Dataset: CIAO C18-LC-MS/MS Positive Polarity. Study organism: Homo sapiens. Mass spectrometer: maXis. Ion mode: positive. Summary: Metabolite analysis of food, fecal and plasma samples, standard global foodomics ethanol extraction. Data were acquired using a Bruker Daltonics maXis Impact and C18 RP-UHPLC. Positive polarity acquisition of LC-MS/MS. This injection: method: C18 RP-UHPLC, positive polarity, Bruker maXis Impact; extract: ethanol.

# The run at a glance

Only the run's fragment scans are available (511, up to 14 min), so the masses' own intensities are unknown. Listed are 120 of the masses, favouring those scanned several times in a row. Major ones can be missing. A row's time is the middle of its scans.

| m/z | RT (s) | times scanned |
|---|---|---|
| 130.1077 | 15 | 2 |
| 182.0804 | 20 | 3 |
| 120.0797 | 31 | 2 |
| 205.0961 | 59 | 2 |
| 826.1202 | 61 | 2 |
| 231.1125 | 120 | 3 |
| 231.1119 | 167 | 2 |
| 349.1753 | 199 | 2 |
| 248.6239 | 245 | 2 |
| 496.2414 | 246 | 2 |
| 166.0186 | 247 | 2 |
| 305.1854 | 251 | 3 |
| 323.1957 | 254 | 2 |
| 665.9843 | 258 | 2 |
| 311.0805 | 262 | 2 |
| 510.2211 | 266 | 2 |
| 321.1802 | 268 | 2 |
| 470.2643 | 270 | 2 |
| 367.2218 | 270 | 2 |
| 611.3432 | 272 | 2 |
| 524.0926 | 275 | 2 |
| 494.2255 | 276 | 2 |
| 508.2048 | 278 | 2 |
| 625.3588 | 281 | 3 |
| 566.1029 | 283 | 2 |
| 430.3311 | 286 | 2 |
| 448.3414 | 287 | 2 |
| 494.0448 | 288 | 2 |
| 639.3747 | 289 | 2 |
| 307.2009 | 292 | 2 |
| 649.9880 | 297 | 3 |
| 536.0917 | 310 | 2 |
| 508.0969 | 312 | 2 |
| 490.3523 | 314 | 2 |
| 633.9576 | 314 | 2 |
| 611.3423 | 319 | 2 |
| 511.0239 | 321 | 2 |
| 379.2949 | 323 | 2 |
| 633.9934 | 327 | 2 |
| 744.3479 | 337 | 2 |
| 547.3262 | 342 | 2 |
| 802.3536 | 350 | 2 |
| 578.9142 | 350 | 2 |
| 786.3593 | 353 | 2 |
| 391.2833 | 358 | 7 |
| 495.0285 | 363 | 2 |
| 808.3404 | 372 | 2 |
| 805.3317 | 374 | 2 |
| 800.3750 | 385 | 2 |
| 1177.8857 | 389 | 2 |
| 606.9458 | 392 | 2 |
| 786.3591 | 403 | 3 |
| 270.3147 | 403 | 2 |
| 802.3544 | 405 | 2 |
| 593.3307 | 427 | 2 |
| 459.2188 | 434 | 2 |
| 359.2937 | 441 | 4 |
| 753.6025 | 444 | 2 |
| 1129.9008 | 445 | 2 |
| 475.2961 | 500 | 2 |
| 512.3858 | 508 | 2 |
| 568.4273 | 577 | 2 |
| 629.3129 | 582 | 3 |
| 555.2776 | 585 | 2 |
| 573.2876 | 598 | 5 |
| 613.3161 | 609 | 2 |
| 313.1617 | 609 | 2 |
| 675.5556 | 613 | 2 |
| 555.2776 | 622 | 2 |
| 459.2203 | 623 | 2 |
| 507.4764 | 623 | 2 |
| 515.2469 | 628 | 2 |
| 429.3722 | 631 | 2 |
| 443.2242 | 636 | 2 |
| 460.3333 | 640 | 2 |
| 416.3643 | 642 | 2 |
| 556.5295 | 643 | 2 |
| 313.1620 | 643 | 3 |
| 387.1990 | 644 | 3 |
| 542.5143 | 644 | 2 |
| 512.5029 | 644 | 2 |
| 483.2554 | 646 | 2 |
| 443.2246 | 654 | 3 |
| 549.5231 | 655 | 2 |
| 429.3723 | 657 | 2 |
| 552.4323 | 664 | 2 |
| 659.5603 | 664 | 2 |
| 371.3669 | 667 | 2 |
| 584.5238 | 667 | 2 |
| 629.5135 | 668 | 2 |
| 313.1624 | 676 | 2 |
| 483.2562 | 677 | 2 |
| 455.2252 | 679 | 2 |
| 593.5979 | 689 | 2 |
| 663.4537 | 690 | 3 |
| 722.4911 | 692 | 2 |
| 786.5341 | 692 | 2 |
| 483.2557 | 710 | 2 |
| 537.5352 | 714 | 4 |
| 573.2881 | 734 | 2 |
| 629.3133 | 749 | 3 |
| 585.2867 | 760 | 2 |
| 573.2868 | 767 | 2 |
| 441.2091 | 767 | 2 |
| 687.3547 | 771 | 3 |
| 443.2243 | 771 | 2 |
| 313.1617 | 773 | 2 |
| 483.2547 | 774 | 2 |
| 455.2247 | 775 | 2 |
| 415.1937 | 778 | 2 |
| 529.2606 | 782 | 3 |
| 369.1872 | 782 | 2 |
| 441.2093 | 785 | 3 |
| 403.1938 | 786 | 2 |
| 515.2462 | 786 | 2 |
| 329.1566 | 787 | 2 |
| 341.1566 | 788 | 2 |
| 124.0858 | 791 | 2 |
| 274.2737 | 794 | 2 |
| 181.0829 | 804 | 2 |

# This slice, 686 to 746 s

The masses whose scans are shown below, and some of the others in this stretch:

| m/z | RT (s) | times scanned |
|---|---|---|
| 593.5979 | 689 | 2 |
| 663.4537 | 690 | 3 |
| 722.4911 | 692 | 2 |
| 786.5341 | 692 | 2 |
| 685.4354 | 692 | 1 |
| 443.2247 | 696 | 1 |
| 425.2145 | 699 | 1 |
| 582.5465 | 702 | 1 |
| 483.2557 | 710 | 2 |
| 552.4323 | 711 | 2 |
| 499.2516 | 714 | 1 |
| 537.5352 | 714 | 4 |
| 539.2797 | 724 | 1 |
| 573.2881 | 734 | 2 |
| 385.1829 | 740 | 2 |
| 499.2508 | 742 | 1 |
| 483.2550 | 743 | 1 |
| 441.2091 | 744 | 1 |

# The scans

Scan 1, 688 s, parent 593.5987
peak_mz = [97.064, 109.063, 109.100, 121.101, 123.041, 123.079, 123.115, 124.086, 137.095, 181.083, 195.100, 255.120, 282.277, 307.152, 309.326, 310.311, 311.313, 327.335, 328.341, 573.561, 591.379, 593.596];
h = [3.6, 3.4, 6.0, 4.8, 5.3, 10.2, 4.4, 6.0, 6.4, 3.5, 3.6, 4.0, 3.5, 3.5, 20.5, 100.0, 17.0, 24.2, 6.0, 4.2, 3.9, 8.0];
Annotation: The ion is C38H77N2O2+. A better scan would help confirm this.

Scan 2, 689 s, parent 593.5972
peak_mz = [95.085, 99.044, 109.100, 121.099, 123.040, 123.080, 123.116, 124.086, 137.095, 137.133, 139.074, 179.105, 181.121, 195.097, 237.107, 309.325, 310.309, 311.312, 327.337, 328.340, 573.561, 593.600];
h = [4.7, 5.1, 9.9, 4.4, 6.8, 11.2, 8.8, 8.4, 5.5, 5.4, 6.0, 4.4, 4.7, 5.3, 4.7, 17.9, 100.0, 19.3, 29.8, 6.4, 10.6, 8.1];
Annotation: Likely formula C38H76N2O2 ([M+H]+, ion C38H77N2O2+). Confidence 0.80. Class: Fatty Acyls.
Annotated peaks: m/z 95.085 C7H11+; m/z 99.044 C5H7O2+; m/z 109.100 C8H13+; m/z 121.099 C9H13+; m/z 123.116 C9H15+; m/z 137.095 C9H13O+; m/z 139.074 C8H11O2+; m/z 179.105 C11H15O2+; m/z 181.121 C11H17O2+; m/z 309.325 C20H41N2+; m/z 310.309 C20H40NO+; m/z 593.600 C38H77N2O2+ (precursor)
Possible structures for C38H76N2O2 [M+H]+ (probability): CCCCCCCCCCCCCCCCCC(=O)NCCNC(=O)CCCCCCCCCCCCCCCCC, p=45%; CC(C)CCCCCCCCCCCCCCC(=O)NCCNC(=O)CCCCCCCCCCCCCCC(C)C, p=8%; not listed, p=47%

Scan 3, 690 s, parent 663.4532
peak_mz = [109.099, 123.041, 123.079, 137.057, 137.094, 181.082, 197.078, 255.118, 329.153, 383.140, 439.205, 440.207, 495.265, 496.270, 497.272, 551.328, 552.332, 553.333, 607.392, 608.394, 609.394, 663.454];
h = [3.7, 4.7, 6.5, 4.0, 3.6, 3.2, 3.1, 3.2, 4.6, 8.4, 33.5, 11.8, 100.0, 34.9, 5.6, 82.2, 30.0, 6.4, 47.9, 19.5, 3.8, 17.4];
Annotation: The ion is C42H64O4P+.

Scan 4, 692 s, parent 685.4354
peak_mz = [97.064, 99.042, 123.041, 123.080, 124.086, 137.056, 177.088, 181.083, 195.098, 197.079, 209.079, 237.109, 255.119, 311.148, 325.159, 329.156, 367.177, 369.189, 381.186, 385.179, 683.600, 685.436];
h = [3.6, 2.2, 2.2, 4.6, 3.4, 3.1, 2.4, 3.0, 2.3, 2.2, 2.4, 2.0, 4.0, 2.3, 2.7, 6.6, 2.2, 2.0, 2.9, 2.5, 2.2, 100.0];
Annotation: No annotation.

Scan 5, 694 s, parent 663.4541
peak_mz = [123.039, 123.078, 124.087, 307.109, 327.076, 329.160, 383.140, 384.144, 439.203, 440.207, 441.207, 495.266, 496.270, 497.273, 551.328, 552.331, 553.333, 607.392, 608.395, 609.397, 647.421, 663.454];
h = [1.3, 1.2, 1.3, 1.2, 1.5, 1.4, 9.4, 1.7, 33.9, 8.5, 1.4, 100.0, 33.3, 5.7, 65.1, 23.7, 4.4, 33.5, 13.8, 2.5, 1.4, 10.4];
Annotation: The ion is C42H64O4P+.

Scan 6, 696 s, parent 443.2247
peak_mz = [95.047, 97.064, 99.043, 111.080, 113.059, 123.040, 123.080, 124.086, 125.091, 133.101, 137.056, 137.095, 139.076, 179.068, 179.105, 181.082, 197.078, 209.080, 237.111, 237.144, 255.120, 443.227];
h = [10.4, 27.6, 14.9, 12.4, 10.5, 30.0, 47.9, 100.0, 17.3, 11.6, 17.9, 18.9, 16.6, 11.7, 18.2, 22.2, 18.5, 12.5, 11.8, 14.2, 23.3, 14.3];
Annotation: Low-mass fragments fit 133.101 C10H13+, 111.080 C7H11O+.

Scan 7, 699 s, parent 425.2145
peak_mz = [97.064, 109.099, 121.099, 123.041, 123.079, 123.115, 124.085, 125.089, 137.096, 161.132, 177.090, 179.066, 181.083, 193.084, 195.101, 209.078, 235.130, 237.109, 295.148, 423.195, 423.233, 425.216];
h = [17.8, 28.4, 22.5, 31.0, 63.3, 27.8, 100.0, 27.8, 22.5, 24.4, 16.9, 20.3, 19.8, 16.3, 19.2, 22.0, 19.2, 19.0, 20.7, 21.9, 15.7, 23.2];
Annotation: Likely formula C20H34O8 ([M+Na]+, ion C20H34NaO8+). A better scan would help confirm this. Confidence 0.82.
Annotated peaks: m/z 97.064 C6H9O+; m/z 109.099 C8H13+; m/z 123.115 C9H15+; m/z 161.132 C12H17+; m/z 177.090 C11H13O2+; m/z 179.066 C8H12NaO3+; m/z 193.084 C11H13O3+; m/z 295.148 C14H24NaO5+; m/z 425.216 C20H34NaO8+ (precursor)

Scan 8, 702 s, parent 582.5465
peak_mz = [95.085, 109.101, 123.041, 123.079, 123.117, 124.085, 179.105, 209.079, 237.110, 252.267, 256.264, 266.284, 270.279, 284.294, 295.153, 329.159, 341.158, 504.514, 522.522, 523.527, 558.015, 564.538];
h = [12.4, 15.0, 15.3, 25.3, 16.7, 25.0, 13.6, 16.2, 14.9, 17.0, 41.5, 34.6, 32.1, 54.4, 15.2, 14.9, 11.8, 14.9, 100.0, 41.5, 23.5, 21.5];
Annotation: Ion formula probably C36H72NO4+. Confidence 0.80.
Annotated peaks: m/z 95.085 C7H11+; m/z 109.101 C8H13+; m/z 123.117 C9H15+; m/z 179.105 C11H15O2+; m/z 252.267 C17H34N+; m/z 266.284 C18H36N+; m/z 284.294 C18H38NO+; m/z 522.522 C34H68NO2+ (C2H4O2 lost)

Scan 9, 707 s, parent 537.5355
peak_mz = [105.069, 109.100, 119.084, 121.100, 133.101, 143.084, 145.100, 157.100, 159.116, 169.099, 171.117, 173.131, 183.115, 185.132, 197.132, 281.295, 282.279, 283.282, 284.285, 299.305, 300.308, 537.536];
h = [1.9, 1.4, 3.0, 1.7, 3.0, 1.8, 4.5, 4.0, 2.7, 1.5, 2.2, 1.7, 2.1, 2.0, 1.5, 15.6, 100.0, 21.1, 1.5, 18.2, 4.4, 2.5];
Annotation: The ion is C34H69N2O2+.

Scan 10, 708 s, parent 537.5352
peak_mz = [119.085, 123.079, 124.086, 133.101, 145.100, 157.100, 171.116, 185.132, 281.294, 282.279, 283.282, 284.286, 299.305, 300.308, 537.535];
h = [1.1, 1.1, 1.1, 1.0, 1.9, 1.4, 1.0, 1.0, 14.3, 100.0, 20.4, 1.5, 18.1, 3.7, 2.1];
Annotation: The ion is C34H69N2O2+.

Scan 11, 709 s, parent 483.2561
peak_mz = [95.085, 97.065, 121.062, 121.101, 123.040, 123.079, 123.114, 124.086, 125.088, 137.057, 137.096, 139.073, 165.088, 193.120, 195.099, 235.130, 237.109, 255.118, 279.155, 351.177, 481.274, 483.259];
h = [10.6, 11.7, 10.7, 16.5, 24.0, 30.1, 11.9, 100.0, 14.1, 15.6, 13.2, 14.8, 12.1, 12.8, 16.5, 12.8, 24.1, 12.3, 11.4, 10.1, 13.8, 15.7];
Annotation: Low-mass fragments fit 137.096 C9H13O+, 121.101 C9H13+, 97.065 C6H9O+, 95.085 C7H11+. Candidate ion formulas, none certain: C23H40NaO9+ 0.13.

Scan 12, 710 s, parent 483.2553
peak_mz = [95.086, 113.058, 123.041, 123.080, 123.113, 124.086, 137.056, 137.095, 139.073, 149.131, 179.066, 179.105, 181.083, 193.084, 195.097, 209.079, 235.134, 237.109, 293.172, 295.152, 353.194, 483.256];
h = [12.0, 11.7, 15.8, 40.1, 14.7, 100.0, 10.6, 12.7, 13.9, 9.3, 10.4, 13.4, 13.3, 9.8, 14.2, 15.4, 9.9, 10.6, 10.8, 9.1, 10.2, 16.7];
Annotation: Low-mass fragments fit 149.131 C11H17+.

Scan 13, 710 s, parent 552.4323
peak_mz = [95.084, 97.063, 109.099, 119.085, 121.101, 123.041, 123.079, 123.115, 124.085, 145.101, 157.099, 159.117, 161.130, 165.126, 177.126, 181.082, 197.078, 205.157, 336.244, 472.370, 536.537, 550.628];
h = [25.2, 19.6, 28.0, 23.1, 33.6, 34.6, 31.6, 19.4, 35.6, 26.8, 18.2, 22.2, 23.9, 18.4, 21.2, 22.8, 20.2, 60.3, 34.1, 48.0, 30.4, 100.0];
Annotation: Low-mass fragments fit 157.099 C12H13+, 145.101 C11H13+, 124.085 C6H10N3+, 123.115 C9H15+, 121.101 C9H13+, 119.085 C9H11+, 95.084 C7H11+.

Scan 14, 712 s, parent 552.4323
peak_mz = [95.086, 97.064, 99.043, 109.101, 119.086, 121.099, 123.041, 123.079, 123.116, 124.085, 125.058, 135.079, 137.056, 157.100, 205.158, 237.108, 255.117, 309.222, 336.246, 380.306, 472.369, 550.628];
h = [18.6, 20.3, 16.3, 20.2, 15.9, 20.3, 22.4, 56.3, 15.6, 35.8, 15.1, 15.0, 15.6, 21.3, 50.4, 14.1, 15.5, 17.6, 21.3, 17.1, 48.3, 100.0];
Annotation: Low-mass fragments fit 157.100 C12H13+, 124.085 C6H10N3+, 123.116 C9H15+, 121.099 C9H13+, 109.101 C8H13+, 95.086 C7H11+.

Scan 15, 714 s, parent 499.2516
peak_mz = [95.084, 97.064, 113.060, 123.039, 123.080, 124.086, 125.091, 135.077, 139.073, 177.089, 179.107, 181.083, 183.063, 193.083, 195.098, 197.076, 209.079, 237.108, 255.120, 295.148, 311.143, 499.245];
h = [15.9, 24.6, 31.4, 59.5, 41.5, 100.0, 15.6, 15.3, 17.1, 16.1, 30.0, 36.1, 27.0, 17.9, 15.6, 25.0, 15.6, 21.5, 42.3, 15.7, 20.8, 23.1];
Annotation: Ion formula probably C23H40NaO10+. Confidence 0.56.
Annotated peaks: m/z 95.084 C7H11+; m/z 97.064 C6H9O+; m/z 113.060 C6H9O2+; m/z 135.077 C7H12NaO+; m/z 139.073 C8H11O2+; m/z 177.089 C11H13O2+; m/z 183.063 C9H11O4+; m/z 193.083 C11H13O3+; m/z 295.148 C14H24NaO5+; m/z 311.143 C14H24NaO6+

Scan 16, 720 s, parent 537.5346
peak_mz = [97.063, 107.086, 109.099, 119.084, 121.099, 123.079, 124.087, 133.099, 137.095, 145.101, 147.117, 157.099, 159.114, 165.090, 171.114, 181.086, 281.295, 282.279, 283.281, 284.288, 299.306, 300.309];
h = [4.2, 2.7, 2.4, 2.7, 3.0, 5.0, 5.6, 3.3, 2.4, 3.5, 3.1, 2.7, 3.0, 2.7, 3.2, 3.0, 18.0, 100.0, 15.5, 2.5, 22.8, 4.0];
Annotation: Tentatively N-[2-(hexadecanoylamino)ethyl]hexadecanamide, CCCCCCCCCCCCCCCC(=O)NCCNC(=O)CCCCCCCCCCCCCCC or a related isomer (C34H68N2O2, [M+H]+). Confidence 0.64. Class: Fatty Acyls.
Annotated peaks: m/z 97.063 C6H9O+; m/z 282.279 C18H36NO+

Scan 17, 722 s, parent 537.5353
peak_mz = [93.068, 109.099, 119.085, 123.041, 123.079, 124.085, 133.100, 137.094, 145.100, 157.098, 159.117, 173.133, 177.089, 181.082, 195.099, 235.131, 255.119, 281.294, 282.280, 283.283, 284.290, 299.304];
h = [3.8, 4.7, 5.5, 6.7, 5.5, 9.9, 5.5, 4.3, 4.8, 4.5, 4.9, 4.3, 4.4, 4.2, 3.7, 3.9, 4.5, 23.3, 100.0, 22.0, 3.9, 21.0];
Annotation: The ion is C34H69N2O2+. A better scan would help confirm this.

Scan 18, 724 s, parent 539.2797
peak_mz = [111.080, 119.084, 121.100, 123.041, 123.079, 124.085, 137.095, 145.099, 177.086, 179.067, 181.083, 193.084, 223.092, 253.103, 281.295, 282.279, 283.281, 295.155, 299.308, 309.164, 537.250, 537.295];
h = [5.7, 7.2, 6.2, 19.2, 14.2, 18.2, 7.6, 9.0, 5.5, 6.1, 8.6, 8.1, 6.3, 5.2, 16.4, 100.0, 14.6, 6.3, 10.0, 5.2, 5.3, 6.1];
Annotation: Low-mass fragments fit 145.099 C11H13+, 124.085 C6H10N3+, 121.100 C9H13+, 119.084 C9H11+, 111.080 C7H11O+.

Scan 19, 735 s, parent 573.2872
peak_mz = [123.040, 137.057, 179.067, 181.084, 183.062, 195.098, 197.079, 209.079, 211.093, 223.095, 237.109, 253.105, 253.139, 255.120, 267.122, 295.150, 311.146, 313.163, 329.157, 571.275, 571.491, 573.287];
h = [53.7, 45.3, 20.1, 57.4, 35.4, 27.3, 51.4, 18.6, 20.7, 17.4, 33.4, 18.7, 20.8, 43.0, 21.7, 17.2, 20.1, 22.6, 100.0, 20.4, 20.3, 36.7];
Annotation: Candidate ion formulas, none certain: C26H46NaO12+ 0.09.

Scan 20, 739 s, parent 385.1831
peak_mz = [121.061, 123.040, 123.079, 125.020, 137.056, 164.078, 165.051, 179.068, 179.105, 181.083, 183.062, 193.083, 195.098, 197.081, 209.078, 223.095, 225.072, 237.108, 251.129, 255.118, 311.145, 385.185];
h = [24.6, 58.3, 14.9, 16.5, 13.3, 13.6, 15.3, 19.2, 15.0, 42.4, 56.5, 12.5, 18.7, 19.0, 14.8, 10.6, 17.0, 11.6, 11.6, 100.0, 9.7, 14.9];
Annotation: Ion formula probably C17H30NaO8+. Confidence 0.60.
Annotated peaks: m/z 121.061 C6H10NaO+; m/z 125.020 C4H6NaO3+; m/z 165.051 C7H10NaO3+; m/z 179.068 C10H11O3+; m/z 179.105 C11H15O2+; m/z 183.062 C7H12NaO4+; m/z 225.072 C9H14NaO5+

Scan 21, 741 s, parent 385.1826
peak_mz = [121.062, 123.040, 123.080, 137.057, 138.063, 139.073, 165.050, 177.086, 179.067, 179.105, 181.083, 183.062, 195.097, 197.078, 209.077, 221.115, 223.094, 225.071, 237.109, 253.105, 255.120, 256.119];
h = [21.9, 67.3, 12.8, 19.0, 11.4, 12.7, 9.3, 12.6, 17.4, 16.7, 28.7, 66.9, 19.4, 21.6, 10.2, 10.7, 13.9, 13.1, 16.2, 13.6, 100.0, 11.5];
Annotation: Ion formula probably C17H30NaO8+. Confidence 0.60.
Annotated peaks: m/z 121.062 C6H10NaO+; m/z 139.073 C8H11O2+; m/z 165.050 C7H10NaO3+; m/z 177.086 C9H14NaO2+; m/z 179.067 C8H12NaO3+; m/z 179.105 C11H15O2+; m/z 183.062 C7H12NaO4+; m/z 225.071 C9H14NaO5+

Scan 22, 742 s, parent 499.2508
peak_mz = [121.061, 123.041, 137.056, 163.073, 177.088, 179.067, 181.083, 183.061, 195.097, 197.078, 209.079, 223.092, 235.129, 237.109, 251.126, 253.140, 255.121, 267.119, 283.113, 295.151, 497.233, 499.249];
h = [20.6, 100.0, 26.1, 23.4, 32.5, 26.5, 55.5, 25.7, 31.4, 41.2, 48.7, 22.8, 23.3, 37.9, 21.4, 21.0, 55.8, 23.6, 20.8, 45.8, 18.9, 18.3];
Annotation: Candidate ion formulas, none certain: C23H40NaO10+ 0.16.

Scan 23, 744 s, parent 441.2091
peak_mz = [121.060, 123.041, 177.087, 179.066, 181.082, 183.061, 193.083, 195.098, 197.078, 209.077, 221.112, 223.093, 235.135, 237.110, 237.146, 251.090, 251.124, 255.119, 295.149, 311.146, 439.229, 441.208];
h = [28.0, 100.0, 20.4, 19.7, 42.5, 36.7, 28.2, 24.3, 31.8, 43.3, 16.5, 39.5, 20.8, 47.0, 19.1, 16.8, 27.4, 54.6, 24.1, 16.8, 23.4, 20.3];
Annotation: Ion formula probably C20H34NaO9+. A better scan would help confirm this. Confidence 0.74.
Annotated peaks: m/z 121.060 C6H10NaO+; m/z 177.087 C9H14NaO2+; m/z 179.066 C8H12NaO3+; m/z 183.061 C7H12NaO4+; m/z 193.083 C9H14NaO3+; m/z 221.112 C11H18NaO3+; m/z 295.149 C14H24NaO5+; m/z 311.146 C16H23O6+; m/z 441.208 C20H34NaO9+ (precursor)

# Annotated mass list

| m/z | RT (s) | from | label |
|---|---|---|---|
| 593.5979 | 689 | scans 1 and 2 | probably C38H76N2O2 [M+H]+ |
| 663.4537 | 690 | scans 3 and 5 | probably C42H64O4P+ |
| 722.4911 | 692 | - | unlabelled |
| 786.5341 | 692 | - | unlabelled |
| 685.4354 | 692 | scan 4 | unlabelled |
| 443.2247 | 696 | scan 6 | unlabelled |
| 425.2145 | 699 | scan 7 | probably C20H34O8 [M+Na]+ |
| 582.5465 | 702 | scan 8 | tentatively C36H72NO4+ |
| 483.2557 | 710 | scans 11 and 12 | unlabelled |
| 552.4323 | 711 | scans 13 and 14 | unlabelled |
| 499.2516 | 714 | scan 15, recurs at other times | tentatively C23H40NaO10+ (perhaps background, or a peak's tail) |
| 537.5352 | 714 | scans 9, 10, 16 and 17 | tentatively N-[2-(hexadecanoylamino)ethyl]hexadecanamide or an isomer, C34H68N2O2 [M+H]+, usually a lab contaminant |
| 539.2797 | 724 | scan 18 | unlabelled |
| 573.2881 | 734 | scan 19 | unlabelled |
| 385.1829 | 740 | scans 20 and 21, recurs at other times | tentatively C17H30NaO8+ (perhaps background, or a peak's tail) |
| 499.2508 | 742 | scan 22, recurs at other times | unlabelled (perhaps background, or a peak's tail) |
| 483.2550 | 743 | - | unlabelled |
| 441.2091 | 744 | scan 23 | tentatively C20H34NaO9+ |